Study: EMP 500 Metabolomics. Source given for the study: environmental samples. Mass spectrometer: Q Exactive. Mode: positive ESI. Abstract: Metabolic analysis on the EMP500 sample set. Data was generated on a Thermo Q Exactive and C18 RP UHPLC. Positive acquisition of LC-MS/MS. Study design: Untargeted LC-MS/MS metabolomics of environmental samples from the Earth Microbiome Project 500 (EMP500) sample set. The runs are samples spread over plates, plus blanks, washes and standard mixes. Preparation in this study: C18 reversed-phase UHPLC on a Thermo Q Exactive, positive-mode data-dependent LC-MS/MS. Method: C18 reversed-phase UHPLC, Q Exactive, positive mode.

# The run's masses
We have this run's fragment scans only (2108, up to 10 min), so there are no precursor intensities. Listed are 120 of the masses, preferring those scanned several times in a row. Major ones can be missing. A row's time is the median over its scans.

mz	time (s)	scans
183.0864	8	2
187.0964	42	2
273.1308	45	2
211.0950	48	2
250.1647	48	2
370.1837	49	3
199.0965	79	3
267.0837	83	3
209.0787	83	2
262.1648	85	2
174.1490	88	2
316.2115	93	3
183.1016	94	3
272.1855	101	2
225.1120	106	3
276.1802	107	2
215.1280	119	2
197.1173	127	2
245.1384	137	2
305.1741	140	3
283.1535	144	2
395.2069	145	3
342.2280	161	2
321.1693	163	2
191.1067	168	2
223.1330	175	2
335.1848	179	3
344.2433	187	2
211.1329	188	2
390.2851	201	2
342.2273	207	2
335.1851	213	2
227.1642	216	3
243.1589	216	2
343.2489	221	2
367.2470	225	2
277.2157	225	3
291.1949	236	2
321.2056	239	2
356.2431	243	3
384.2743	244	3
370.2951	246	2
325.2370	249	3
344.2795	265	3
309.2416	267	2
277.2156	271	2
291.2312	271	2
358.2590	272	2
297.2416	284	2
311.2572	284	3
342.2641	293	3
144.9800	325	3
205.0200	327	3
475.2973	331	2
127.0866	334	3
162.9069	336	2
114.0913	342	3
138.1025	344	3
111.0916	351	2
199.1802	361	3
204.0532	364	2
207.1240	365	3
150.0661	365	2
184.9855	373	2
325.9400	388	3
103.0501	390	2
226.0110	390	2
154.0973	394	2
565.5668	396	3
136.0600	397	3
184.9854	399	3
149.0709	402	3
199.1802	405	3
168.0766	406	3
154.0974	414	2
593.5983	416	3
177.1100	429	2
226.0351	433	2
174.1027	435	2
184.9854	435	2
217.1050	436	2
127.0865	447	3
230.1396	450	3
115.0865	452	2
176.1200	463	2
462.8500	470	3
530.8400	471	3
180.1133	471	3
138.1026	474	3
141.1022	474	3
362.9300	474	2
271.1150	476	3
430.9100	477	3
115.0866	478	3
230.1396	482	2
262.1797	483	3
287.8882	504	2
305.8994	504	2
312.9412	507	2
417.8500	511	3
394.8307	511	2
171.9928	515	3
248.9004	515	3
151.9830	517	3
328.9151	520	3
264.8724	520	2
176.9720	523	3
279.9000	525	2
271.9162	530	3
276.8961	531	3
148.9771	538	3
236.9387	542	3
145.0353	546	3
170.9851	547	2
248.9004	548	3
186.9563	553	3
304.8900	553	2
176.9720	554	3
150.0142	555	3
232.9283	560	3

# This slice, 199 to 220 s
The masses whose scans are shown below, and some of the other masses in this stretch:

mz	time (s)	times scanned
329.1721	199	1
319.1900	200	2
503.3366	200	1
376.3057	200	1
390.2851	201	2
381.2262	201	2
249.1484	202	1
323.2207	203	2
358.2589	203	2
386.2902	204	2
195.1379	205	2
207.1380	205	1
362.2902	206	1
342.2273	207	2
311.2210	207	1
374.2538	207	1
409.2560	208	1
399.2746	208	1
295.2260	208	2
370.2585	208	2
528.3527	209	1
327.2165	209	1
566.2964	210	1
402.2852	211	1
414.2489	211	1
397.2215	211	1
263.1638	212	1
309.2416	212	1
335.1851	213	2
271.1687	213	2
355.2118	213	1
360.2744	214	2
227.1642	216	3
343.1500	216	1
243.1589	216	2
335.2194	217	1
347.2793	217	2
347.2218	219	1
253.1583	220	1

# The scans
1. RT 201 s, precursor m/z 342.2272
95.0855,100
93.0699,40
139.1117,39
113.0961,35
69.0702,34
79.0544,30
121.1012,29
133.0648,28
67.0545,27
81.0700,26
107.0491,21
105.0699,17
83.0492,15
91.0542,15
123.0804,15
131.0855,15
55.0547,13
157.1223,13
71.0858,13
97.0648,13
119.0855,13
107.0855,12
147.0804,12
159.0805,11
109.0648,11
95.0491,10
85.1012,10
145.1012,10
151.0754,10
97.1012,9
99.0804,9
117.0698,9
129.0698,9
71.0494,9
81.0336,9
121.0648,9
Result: C18H32NO5+; most likely C18H28O5 as [M+NH4]+. No structure assigned. Estimated probability 0.89.
Fragment ions:
159.0805 C11H11O+
157.1223 C9H17O2+
151.0754 C9H11O2+
147.0804 C10H11O+
145.1012 C11H13+
139.1117 C9H15O+
133.0648 C9H9O+
131.0855 C10H11+
129.0698 C10H9+
123.0804 C8H11O+
121.1012 C9H13+
121.0648 C8H9O+
119.0855 C9H11+
117.0698 C9H9+
113.0961 C7H13O+
109.0648 C7H9O+
107.0855 C8H11+
107.0491 C7H7O+
105.0699 C8H9+
99.0804 C6H11O+
97.1012 C7H13+
97.0648 C6H9O+
95.0855 C7H11+
95.0491 C6H7O+
93.0699 C7H9+
91.0542 C7H7+
85.1012 C6H13+
83.0492 C5H7O+
81.0700 C6H9+
81.0336 C5H5O+
79.0544 C6H7+
71.0858 C5H11+
71.0494 C4H7O+
69.0702 C5H9+
67.0545 C5H7+
55.0547 C4H7+

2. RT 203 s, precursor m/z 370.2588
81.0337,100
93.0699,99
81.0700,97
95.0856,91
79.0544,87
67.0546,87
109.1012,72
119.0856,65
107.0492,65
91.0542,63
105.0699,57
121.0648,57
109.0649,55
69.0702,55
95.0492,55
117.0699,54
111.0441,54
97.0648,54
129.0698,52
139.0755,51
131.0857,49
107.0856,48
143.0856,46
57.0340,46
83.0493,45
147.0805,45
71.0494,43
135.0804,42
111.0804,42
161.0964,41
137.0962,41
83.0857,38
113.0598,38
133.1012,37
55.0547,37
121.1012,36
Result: Composition C20H36NO5+; not identified further. Estimated probability 1.00.
Fragment ions:
161.0964 C11H13O+
147.0805 C10H11O+
143.0856 C11H11+
139.0755 C8H11O2+
137.0962 C9H13O+
135.0804 C9H11O+
133.1012 C10H13+
131.0857 C10H11+
129.0698 C10H9+
121.1012 C9H13+
121.0648 C8H9O+
119.0856 C9H11+
117.0699 C9H9+
113.0598 C6H9O2+
111.0804 C7H11O+
111.0441 C6H7O2+
109.1012 C8H13+
109.0649 C7H9O+
107.0856 C8H11+
107.0492 C7H7O+
105.0699 C8H9+
97.0648 C6H9O+
95.0856 C7H11+
95.0492 C6H7O+
93.0699 C7H9+
91.0542 C7H7+
83.0857 C6H11+
83.0493 C5H7O+
81.0700 C6H9+
81.0337 C5H5O+
79.0544 C6H7+
71.0494 C4H7O+
69.0702 C5H9+
67.0546 C5H7+
57.0340 C3H5O+
55.0547 C4H7+

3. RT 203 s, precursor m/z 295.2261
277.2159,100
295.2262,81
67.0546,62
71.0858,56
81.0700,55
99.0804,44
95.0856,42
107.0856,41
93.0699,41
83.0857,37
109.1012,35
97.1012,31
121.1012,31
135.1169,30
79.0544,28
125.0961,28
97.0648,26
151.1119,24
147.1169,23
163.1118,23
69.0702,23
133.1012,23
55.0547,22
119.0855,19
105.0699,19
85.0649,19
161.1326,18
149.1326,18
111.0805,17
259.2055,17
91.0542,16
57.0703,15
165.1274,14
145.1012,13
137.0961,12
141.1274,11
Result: Composition C18H31O3+; not identified further. Estimated probability 1.00.
Fragment ions:
295.2262 C18H31O3+ (precursor)
277.2159 C18H29O2+
259.2055 C18H27O+
165.1274 C11H17O+
163.1118 C11H15O+
161.1326 C12H17+
151.1119 C10H15O+
149.1326 C11H17+
147.1169 C11H15+
145.1012 C11H13+
141.1274 C9H17O+
137.0961 C9H13O+
135.1169 C10H15+
133.1012 C10H13+
125.0961 C8H13O+
121.1012 C9H13+
119.0855 C9H11+
111.0805 C7H11O+
109.1012 C8H13+
107.0856 C8H11+
105.0699 C8H9+
99.0804 C6H11O+
97.1012 C7H13+
97.0648 C6H9O+
95.0856 C7H11+
93.0699 C7H9+
91.0542 C7H7+
85.0649 C5H9O+
83.0857 C6H11+
81.0700 C6H9+
79.0544 C6H7+
71.0858 C5H11+
69.0702 C5H9+
67.0546 C5H7+
57.0703 C4H9+
55.0547 C4H7+

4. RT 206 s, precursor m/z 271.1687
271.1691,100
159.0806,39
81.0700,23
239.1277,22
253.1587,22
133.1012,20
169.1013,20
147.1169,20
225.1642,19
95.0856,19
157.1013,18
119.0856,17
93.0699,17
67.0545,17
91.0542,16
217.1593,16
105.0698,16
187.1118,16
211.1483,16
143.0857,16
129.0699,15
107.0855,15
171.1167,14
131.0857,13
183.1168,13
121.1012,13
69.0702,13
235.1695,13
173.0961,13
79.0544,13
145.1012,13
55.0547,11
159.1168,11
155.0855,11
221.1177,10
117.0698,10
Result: Composition C18H23O2+; not identified further. Estimated probability 1.00.
Fragment ions:
271.1691 C18H23O2+ (precursor)
253.1587 C18H21O+
225.1642 C17H21+
217.1593 C15H21O+
211.1483 C16H19+
187.1118 C13H15O+
183.1168 C14H15+
173.0961 C12H13O+
171.1167 C13H15+
169.1013 C13H13+
159.1168 C12H15+
159.0806 C11H11O+
157.1013 C12H13+
155.0855 C12H11+
147.1169 C11H15+
145.1012 C11H13+
143.0857 C11H11+
133.1012 C10H13+
131.0857 C10H11+
129.0699 C10H9+
121.1012 C9H13+
119.0856 C9H11+
117.0698 C9H9+
107.0855 C8H11+
105.0698 C8H9+
95.0856 C7H11+
93.0699 C7H9+
91.0542 C7H7+
81.0700 C6H9+
79.0544 C6H7+
69.0702 C5H9+
67.0545 C5H7+
55.0547 C4H7+
Chance of each structure:
7% Dienedione, CC12CCC3=C4CCC(=O)C=C4CCC3C1CCC2=O as [M+H]+
4% CCC=CCC1C(=O)C=CC1C=C=CCCCCC(=O)O as [M+H-H2O]+
3% CC1=C(C=CC#CC=CC=CC(=O)O)C(C)(C)CCC1 as [M+H]+
86% none of these

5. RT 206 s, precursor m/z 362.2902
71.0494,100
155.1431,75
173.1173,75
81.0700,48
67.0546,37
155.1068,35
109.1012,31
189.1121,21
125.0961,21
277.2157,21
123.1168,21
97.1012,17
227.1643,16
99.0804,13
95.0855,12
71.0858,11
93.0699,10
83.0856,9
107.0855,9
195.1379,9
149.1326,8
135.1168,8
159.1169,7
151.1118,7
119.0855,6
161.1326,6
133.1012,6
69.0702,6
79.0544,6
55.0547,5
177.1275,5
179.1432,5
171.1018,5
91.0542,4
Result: Tentatively the lipid FA 19:1;O3 (C19H36O5, [M+NH4]+). Estimated probability 0.65.
Fragment ions:
277.2157 C18H29O2+
195.1379 C12H19O2+
189.1121 C9H17O4+
179.1432 C12H19O+
177.1275 C12H17O+
173.1173 C9H17O3+
171.1018 C9H15O3+
161.1326 C12H17+
159.1169 C12H15+
155.1431 C10H19O+
155.1068 C9H15O2+
151.1118 C10H15O+
149.1326 C11H17+
135.1168 C10H15+
133.1012 C10H13+
125.0961 C8H13O+
123.1168 C9H15+
119.0855 C9H11+
109.1012 C8H13+
107.0855 C8H11+
99.0804 C6H11O+
97.1012 C7H13+
95.0855 C7H11+
93.0699 C7H9+
91.0542 C7H7+
83.0856 C6H11+
81.0700 C6H9+
79.0544 C6H7+
71.0858 C5H11+
71.0494 C4H7O+
69.0702 C5H9+
67.0546 C5H7+
55.0547 C4H7+

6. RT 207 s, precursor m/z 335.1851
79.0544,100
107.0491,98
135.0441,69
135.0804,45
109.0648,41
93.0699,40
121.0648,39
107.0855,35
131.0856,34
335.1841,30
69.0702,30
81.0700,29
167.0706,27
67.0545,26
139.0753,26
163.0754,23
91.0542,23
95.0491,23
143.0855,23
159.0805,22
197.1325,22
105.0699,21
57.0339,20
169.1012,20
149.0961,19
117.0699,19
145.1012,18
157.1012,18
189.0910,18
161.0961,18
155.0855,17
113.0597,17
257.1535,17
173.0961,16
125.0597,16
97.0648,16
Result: C19H27O5+; most likely C19H26O5 as [M+H]+. No structure assigned. Estimated probability 0.81.
Fragment ions:
335.1841 C19H27O5+ (precursor)
257.1535 C17H21O2+
197.1325 C15H17+
189.0910 C12H13O2+
173.0961 C12H13O+
169.1012 C13H13+
167.0706 C9H11O3+
163.0754 C10H11O2+
161.0961 C11H13O+
159.0805 C11H11O+
157.1012 C12H13+
155.0855 C12H11+
149.0961 C10H13O+
145.1012 C11H13+
143.0855 C11H11+
139.0753 C8H11O2+
135.0804 C9H11O+
135.0441 C8H7O2+
131.0856 C10H11+
125.0597 C7H9O2+
121.0648 C8H9O+
117.0699 C9H9+
113.0597 C6H9O2+
109.0648 C7H9O+
107.0855 C8H11+
107.0491 C7H7O+
105.0699 C8H9+
97.0648 C6H9O+
95.0491 C6H7O+
93.0699 C7H9+
91.0542 C7H7+
81.0700 C6H9+
79.0544 C6H7+
69.0702 C5H9+
67.0545 C5H7+
57.0339 C3H5O+

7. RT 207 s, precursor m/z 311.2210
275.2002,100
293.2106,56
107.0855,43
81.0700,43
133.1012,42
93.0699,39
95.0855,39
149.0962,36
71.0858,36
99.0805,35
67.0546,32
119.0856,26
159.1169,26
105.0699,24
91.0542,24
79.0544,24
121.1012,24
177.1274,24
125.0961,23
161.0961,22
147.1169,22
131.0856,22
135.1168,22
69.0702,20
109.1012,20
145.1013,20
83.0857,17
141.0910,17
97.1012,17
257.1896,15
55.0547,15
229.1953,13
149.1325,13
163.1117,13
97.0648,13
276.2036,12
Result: Composition C18H31O4+; not identified further. Estimated probability 1.00.
Fragment ions:
293.2106 C18H29O3+
275.2002 C18H27O2+
257.1896 C18H25O+
229.1953 C17H25+
177.1274 C12H17O+
163.1117 C11H15O+
161.0961 C11H13O+
159.1169 C12H15+
149.1325 C11H17+
149.0962 C10H13O+
147.1169 C11H15+
145.1013 C11H13+
141.0910 C8H13O2+
135.1168 C10H15+
133.1012 C10H13+
131.0856 C10H11+
125.0961 C8H13O+
121.1012 C9H13+
119.0856 C9H11+
109.1012 C8H13+
107.0855 C8H11+
105.0699 C8H9+
99.0805 C6H11O+
97.1012 C7H13+
97.0648 C6H9O+
95.0855 C7H11+
93.0699 C7H9+
91.0542 C7H7+
83.0857 C6H11+
81.0700 C6H9+
79.0544 C6H7+
71.0858 C5H11+
69.0702 C5H9+
67.0546 C5H7+
55.0547 C4H7+

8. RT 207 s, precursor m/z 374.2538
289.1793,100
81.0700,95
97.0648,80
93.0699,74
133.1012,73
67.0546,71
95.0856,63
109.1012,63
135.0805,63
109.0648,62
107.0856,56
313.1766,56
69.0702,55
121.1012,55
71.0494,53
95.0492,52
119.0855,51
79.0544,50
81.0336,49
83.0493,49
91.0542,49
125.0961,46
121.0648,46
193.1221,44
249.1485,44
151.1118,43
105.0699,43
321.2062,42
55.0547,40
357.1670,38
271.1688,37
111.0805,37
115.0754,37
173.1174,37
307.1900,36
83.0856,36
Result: C19H36NO6+; most likely C19H32O6 as [M+NH4]+. No structure assigned. Estimated probability 0.97.
Fragment ions:
321.2062 C19H29O4+
307.1900 C18H27O4+
289.1793 C18H25O3+
271.1688 C18H23O2+
193.1221 C12H17O2+
173.1174 C9H17O3+
151.1118 C10H15O+
135.0805 C9H11O+
133.1012 C10H13+
125.0961 C8H13O+
121.1012 C9H13+
121.0648 C8H9O+
119.0855 C9H11+
115.0754 C6H11O2+
111.0805 C7H11O+
109.1012 C8H13+
109.0648 C7H9O+
107.0856 C8H11+
105.0699 C8H9+
97.0648 C6H9O+
95.0856 C7H11+
95.0492 C6H7O+
93.0699 C7H9+
91.0542 C7H7+
83.0856 C6H11+
83.0493 C5H7O+
81.0700 C6H9+
81.0336 C5H5O+
79.0544 C6H7+
71.0494 C4H7O+
69.0702 C5H9+
67.0546 C5H7+
55.0547 C4H7+

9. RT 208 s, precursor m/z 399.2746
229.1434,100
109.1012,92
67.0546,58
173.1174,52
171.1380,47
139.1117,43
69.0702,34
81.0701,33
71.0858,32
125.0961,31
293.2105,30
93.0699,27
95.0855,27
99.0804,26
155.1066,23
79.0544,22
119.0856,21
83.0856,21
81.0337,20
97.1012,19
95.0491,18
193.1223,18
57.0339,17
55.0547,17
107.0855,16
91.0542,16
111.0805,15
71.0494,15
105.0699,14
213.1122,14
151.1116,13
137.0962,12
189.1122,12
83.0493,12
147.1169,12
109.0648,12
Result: C22H39O6+; most likely C22H38O6 as [M+H]+. No structure assigned. Estimated probability 0.71.
Fragment ions:
293.2105 C18H29O3+
229.1434 C12H21O4+
213.1122 C11H17O4+
193.1223 C12H17O2+
189.1122 C9H17O4+
173.1174 C9H17O3+
171.1380 C10H19O2+
155.1066 C9H15O2+
151.1116 C10H15O+
147.1169 C11H15+
139.1117 C9H15O+
137.0962 C9H13O+
125.0961 C8H13O+
119.0856 C9H11+
111.0805 C7H11O+
109.1012 C8H13+
109.0648 C7H9O+
107.0855 C8H11+
105.0699 C8H9+
99.0804 C6H11O+
97.1012 C7H13+
95.0855 C7H11+
95.0491 C6H7O+
93.0699 C7H9+
91.0542 C7H7+
83.0856 C6H11+
83.0493 C5H7O+
81.0701 C6H9+
81.0337 C5H5O+
79.0544 C6H7+
71.0858 C5H11+
71.0494 C4H7O+
69.0702 C5H9+
67.0546 C5H7+
57.0339 C3H5O+
55.0547 C4H7+

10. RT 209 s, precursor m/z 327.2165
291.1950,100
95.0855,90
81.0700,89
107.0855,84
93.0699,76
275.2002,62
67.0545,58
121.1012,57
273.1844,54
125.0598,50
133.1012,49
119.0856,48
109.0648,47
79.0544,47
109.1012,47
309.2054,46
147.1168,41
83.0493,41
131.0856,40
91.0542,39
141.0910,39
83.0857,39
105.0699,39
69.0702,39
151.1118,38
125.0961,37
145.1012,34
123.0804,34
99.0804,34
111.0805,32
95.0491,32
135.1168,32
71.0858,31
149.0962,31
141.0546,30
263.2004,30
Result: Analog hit: FA 18:3;O2 | [M+H-H2O]+ | delta +34.0055 | +H2O2. That gives C18H31O5+. Likely change: two hydroxyls across a double bond. The link is tentative.
Fragment ions:
309.2054 C18H29O4+
151.1118 C10H15O+
149.0962 C10H13O+
147.1168 C11H15+
145.1012 C11H13+
141.0910 C8H13O2+
141.0546 C7H9O3+
135.1168 C10H15+
133.1012 C10H13+
131.0856 C10H11+
125.0961 C8H13O+
125.0598 C7H9O2+
123.0804 C8H11O+
121.1012 C9H13+
119.0856 C9H11+
111.0805 C7H11O+
109.1012 C8H13+
109.0648 C7H9O+
107.0855 C8H11+
105.0699 C8H9+
95.0855 C7H11+
95.0491 C6H7O+
93.0699 C7H9+
91.0542 C7H7+
83.0857 C6H11+
83.0493 C5H7O+
81.0700 C6H9+
79.0544 C6H7+
69.0702 C5H9+
67.0545 C5H7+

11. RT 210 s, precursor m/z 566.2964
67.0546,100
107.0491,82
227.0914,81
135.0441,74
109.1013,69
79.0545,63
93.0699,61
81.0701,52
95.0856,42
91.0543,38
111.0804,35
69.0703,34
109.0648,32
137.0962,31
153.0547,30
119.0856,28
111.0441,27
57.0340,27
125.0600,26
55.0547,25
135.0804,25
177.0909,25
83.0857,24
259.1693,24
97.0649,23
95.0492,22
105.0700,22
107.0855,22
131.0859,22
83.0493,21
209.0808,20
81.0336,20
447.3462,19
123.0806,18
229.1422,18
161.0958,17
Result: Ion formula probably C29H44NO10+. Estimated probability 0.89.
Fragment ions:
259.1693 C17H23O2+
229.1422 C12H21O4+
227.0914 C11H15O5+
209.0808 C11H13O4+
177.0909 C11H13O2+
161.0958 C11H13O+
153.0547 C8H9O3+
137.0962 C9H13O+
135.0804 C9H11O+
135.0441 C8H7O2+
131.0859 C10H11+
125.0600 C7H9O2+
123.0806 C8H11O+
119.0856 C9H11+
111.0804 C7H11O+
111.0441 C6H7O2+
109.1013 C8H13+
109.0648 C7H9O+
107.0855 C8H11+
107.0491 C7H7O+
105.0700 C8H9+
97.0649 C6H9O+
95.0856 C7H11+
95.0492 C6H7O+
93.0699 C7H9+
91.0543 C7H7+
83.0857 C6H11+
83.0493 C5H7O+
81.0701 C6H9+
81.0336 C5H5O+
79.0545 C6H7+
69.0703 C5H9+
67.0546 C5H7+
57.0340 C3H5O+
55.0547 C4H7+

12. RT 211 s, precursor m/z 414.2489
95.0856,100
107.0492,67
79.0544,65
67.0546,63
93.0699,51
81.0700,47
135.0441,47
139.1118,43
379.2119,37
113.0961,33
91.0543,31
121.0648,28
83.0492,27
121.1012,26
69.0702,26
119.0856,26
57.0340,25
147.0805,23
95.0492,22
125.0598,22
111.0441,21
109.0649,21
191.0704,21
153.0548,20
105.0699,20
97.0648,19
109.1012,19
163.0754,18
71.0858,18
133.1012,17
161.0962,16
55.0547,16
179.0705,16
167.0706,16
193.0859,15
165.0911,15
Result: C21H36NO7+; most likely C21H32O7 as [M+NH4]+. No structure assigned. Estimated probability 0.96.
Fragment ions:
379.2119 C21H31O6+
193.0859 C11H13O3+
191.0704 C11H11O3+
179.0705 C10H11O3+
167.0706 C9H11O3+
165.0911 C10H13O2+
163.0754 C10H11O2+
161.0962 C11H13O+
153.0548 C8H9O3+
147.0805 C10H11O+
139.1118 C9H15O+
135.0441 C8H7O2+
133.1012 C10H13+
125.0598 C7H9O2+
121.1012 C9H13+
121.0648 C8H9O+
119.0856 C9H11+
113.0961 C7H13O+
111.0441 C6H7O2+
109.1012 C8H13+
109.0649 C7H9O+
107.0492 C7H7O+
105.0699 C8H9+
97.0648 C6H9O+
95.0856 C7H11+
95.0492 C6H7O+
93.0699 C7H9+
91.0543 C7H7+
83.0492 C5H7O+
81.0700 C6H9+
79.0544 C6H7+
71.0858 C5H11+
69.0702 C5H9+
67.0546 C5H7+
57.0340 C3H5O+
55.0547 C4H7+

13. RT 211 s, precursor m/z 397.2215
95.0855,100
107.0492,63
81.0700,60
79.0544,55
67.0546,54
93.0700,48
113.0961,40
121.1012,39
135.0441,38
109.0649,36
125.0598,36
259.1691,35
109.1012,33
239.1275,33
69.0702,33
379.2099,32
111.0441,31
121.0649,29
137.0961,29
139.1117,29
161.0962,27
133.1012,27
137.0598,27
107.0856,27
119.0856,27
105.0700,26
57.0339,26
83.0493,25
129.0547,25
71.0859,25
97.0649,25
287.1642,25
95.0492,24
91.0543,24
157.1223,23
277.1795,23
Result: Appears at about the same time as scan 12, and together they fit one molecule, C21H32O7, as [M+NH4]+ there and [M+H]+ here. The ion is then C21H33O7+.
Fragment ions:
379.2099 C21H31O6+
287.1642 C18H23O3+
277.1795 C17H25O3+
259.1691 C17H23O2+
239.1275 C13H19O4+
161.0962 C11H13O+
157.1223 C9H17O2+
139.1117 C9H15O+
137.0961 C9H13O+
137.0598 C8H9O2+
135.0441 C8H7O2+
133.1012 C10H13+
129.0547 C6H9O3+
125.0598 C7H9O2+
121.1012 C9H13+
121.0649 C8H9O+
119.0856 C9H11+
113.0961 C7H13O+
111.0441 C6H7O2+
109.1012 C8H13+
109.0649 C7H9O+
107.0856 C8H11+
107.0492 C7H7O+
105.0700 C8H9+
97.0649 C6H9O+
95.0855 C7H11+
95.0492 C6H7O+
93.0700 C7H9+
91.0543 C7H7+
83.0493 C5H7O+
81.0700 C6H9+
79.0544 C6H7+
71.0859 C5H11+
69.0702 C5H9+
67.0546 C5H7+
57.0339 C3H5O+

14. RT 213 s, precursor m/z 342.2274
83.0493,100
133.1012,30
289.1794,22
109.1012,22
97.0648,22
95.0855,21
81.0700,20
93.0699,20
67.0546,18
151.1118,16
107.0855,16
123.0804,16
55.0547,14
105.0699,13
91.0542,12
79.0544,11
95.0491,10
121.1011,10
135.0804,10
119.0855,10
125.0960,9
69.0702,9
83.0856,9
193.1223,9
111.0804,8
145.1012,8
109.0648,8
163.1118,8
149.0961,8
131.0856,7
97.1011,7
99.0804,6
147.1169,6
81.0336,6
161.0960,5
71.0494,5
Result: C18H32NO5+; most likely C18H28O5 as [M+NH4]+. No structure assigned. Estimated probability 0.98.
Fragment ions:
289.1794 C18H25O3+
193.1223 C12H17O2+
163.1118 C11H15O+
161.0960 C11H13O+
151.1118 C10H15O+
149.0961 C10H13O+
147.1169 C11H15+
145.1012 C11H13+
135.0804 C9H11O+
133.1012 C10H13+
131.0856 C10H11+
125.0960 C8H13O+
123.0804 C8H11O+
121.1011 C9H13+
119.0855 C9H11+
111.0804 C7H11O+
109.1012 C8H13+
109.0648 C7H9O+
107.0855 C8H11+
105.0699 C8H9+
99.0804 C6H11O+
97.1011 C7H13+
97.0648 C6H9O+
95.0855 C7H11+
95.0491 C6H7O+
93.0699 C7H9+
91.0542 C7H7+
83.0856 C6H11+
83.0493 C5H7O+
81.0700 C6H9+
81.0336 C5H5O+
79.0544 C6H7+
71.0494 C4H7O+
69.0702 C5H9+
67.0546 C5H7+
55.0547 C4H7+

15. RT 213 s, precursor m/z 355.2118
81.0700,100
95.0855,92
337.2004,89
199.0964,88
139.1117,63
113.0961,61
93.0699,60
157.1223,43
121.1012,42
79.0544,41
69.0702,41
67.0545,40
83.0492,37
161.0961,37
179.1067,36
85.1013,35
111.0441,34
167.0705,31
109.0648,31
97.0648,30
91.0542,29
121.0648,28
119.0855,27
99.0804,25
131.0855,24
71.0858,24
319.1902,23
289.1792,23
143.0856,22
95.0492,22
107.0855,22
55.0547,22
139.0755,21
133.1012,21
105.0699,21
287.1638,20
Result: Composition C19H31O6+; not identified further. Estimated probability 0.93.
Fragment ions:
337.2004 C19H29O5+
319.1902 C19H27O4+
289.1792 C18H25O3+
287.1638 C18H23O3+
199.0964 C10H15O4+
179.1067 C11H15O2+
167.0705 C9H11O3+
161.0961 C11H13O+
157.1223 C9H17O2+
143.0856 C11H11+
139.1117 C9H15O+
139.0755 C8H11O2+
133.1012 C10H13+
131.0855 C10H11+
121.1012 C9H13+
121.0648 C8H9O+
119.0855 C9H11+
113.0961 C7H13O+
111.0441 C6H7O2+
109.0648 C7H9O+
107.0855 C8H11+
105.0699 C8H9+
99.0804 C6H11O+
97.0648 C6H9O+
95.0855 C7H11+
95.0492 C6H7O+
93.0699 C7H9+
91.0542 C7H7+
85.1013 C6H13+
83.0492 C5H7O+
81.0700 C6H9+
79.0544 C6H7+
71.0858 C5H11+
69.0702 C5H9+
67.0545 C5H7+
55.0547 C4H7+

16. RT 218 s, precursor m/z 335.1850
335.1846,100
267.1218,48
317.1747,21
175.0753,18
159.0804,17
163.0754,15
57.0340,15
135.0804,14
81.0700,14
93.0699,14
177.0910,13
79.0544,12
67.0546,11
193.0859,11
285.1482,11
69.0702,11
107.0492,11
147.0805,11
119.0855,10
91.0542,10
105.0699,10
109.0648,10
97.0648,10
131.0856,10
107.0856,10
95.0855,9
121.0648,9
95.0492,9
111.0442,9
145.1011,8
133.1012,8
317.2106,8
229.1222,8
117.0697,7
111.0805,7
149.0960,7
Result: Composition C19H27O5+; not identified further. Estimated probability 0.95.
Fragment ions:
335.1846 C19H27O5+ (precursor)
317.1747 C19H25O4+
285.1482 C18H21O3+
267.1218 C14H19O5+
229.1222 C15H17O2+
193.0859 C11H13O3+
177.0910 C11H13O2+
175.0753 C11H11O2+
163.0754 C10H11O2+
159.0804 C11H11O+
149.0960 C10H13O+
147.0805 C10H11O+
145.1011 C11H13+
135.0804 C9H11O+
133.1012 C10H13+
131.0856 C10H11+
121.0648 C8H9O+
119.0855 C9H11+
117.0697 C9H9+
111.0805 C7H11O+
111.0442 C6H7O2+
109.0648 C7H9O+
107.0856 C8H11+
107.0492 C7H7O+
105.0699 C8H9+
97.0648 C6H9O+
95.0855 C7H11+
95.0492 C6H7O+
93.0699 C7H9+
91.0542 C7H7+
81.0700 C6H9+
79.0544 C6H7+
69.0702 C5H9+
67.0546 C5H7+
57.0340 C3H5O+

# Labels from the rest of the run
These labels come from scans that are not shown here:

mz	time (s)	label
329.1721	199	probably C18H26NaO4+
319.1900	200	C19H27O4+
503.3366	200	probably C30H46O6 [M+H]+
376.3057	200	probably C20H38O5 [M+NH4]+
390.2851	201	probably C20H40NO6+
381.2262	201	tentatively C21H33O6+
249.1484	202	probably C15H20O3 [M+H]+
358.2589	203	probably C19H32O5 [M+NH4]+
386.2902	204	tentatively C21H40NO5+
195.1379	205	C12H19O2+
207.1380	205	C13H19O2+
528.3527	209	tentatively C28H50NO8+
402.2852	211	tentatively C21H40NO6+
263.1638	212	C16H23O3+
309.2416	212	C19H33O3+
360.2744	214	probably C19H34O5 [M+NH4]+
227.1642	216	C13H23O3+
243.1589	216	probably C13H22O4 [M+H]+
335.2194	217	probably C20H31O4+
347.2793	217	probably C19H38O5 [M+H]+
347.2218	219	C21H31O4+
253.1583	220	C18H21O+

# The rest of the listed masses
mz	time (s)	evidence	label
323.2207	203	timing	probably [M+H-H2O]+ of the molecule that gives 358.2589 (C19H32O5)
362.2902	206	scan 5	tentatively FA 19:1;O3, C19H36O5 [M+NH4]+
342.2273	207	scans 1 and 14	probably C18H28O5 [M+NH4]+
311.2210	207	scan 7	C18H31O4+
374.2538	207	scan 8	probably C19H32O6 [M+NH4]+
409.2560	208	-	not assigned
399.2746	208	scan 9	probably C22H38O6 [M+H]+
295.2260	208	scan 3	C18H31O3+
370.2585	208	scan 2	C20H36NO5+
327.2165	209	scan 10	C18H31O5+
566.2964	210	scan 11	tentatively C29H44NO10+
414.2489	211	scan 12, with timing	probably [M+NH4]+ of the molecule that gives 397.2215 (C21H32O7)
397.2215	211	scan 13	probably C21H32O7 [M+H]+
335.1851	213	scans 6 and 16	probably C19H26O5 [M+H]+
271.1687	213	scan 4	C18H23O2+
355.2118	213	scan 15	C19H31O6+
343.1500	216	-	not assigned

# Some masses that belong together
- At 203 s, 2 masses probably come from one molecule, C19H32O5: 358.2589 [M+NH4]+ and 323.2207 [M+H-H2O]+.
- At 211 s, 2 masses probably come from one molecule, C21H32O7: 397.2215 [M+H]+ and 414.2489 [M+NH4]+.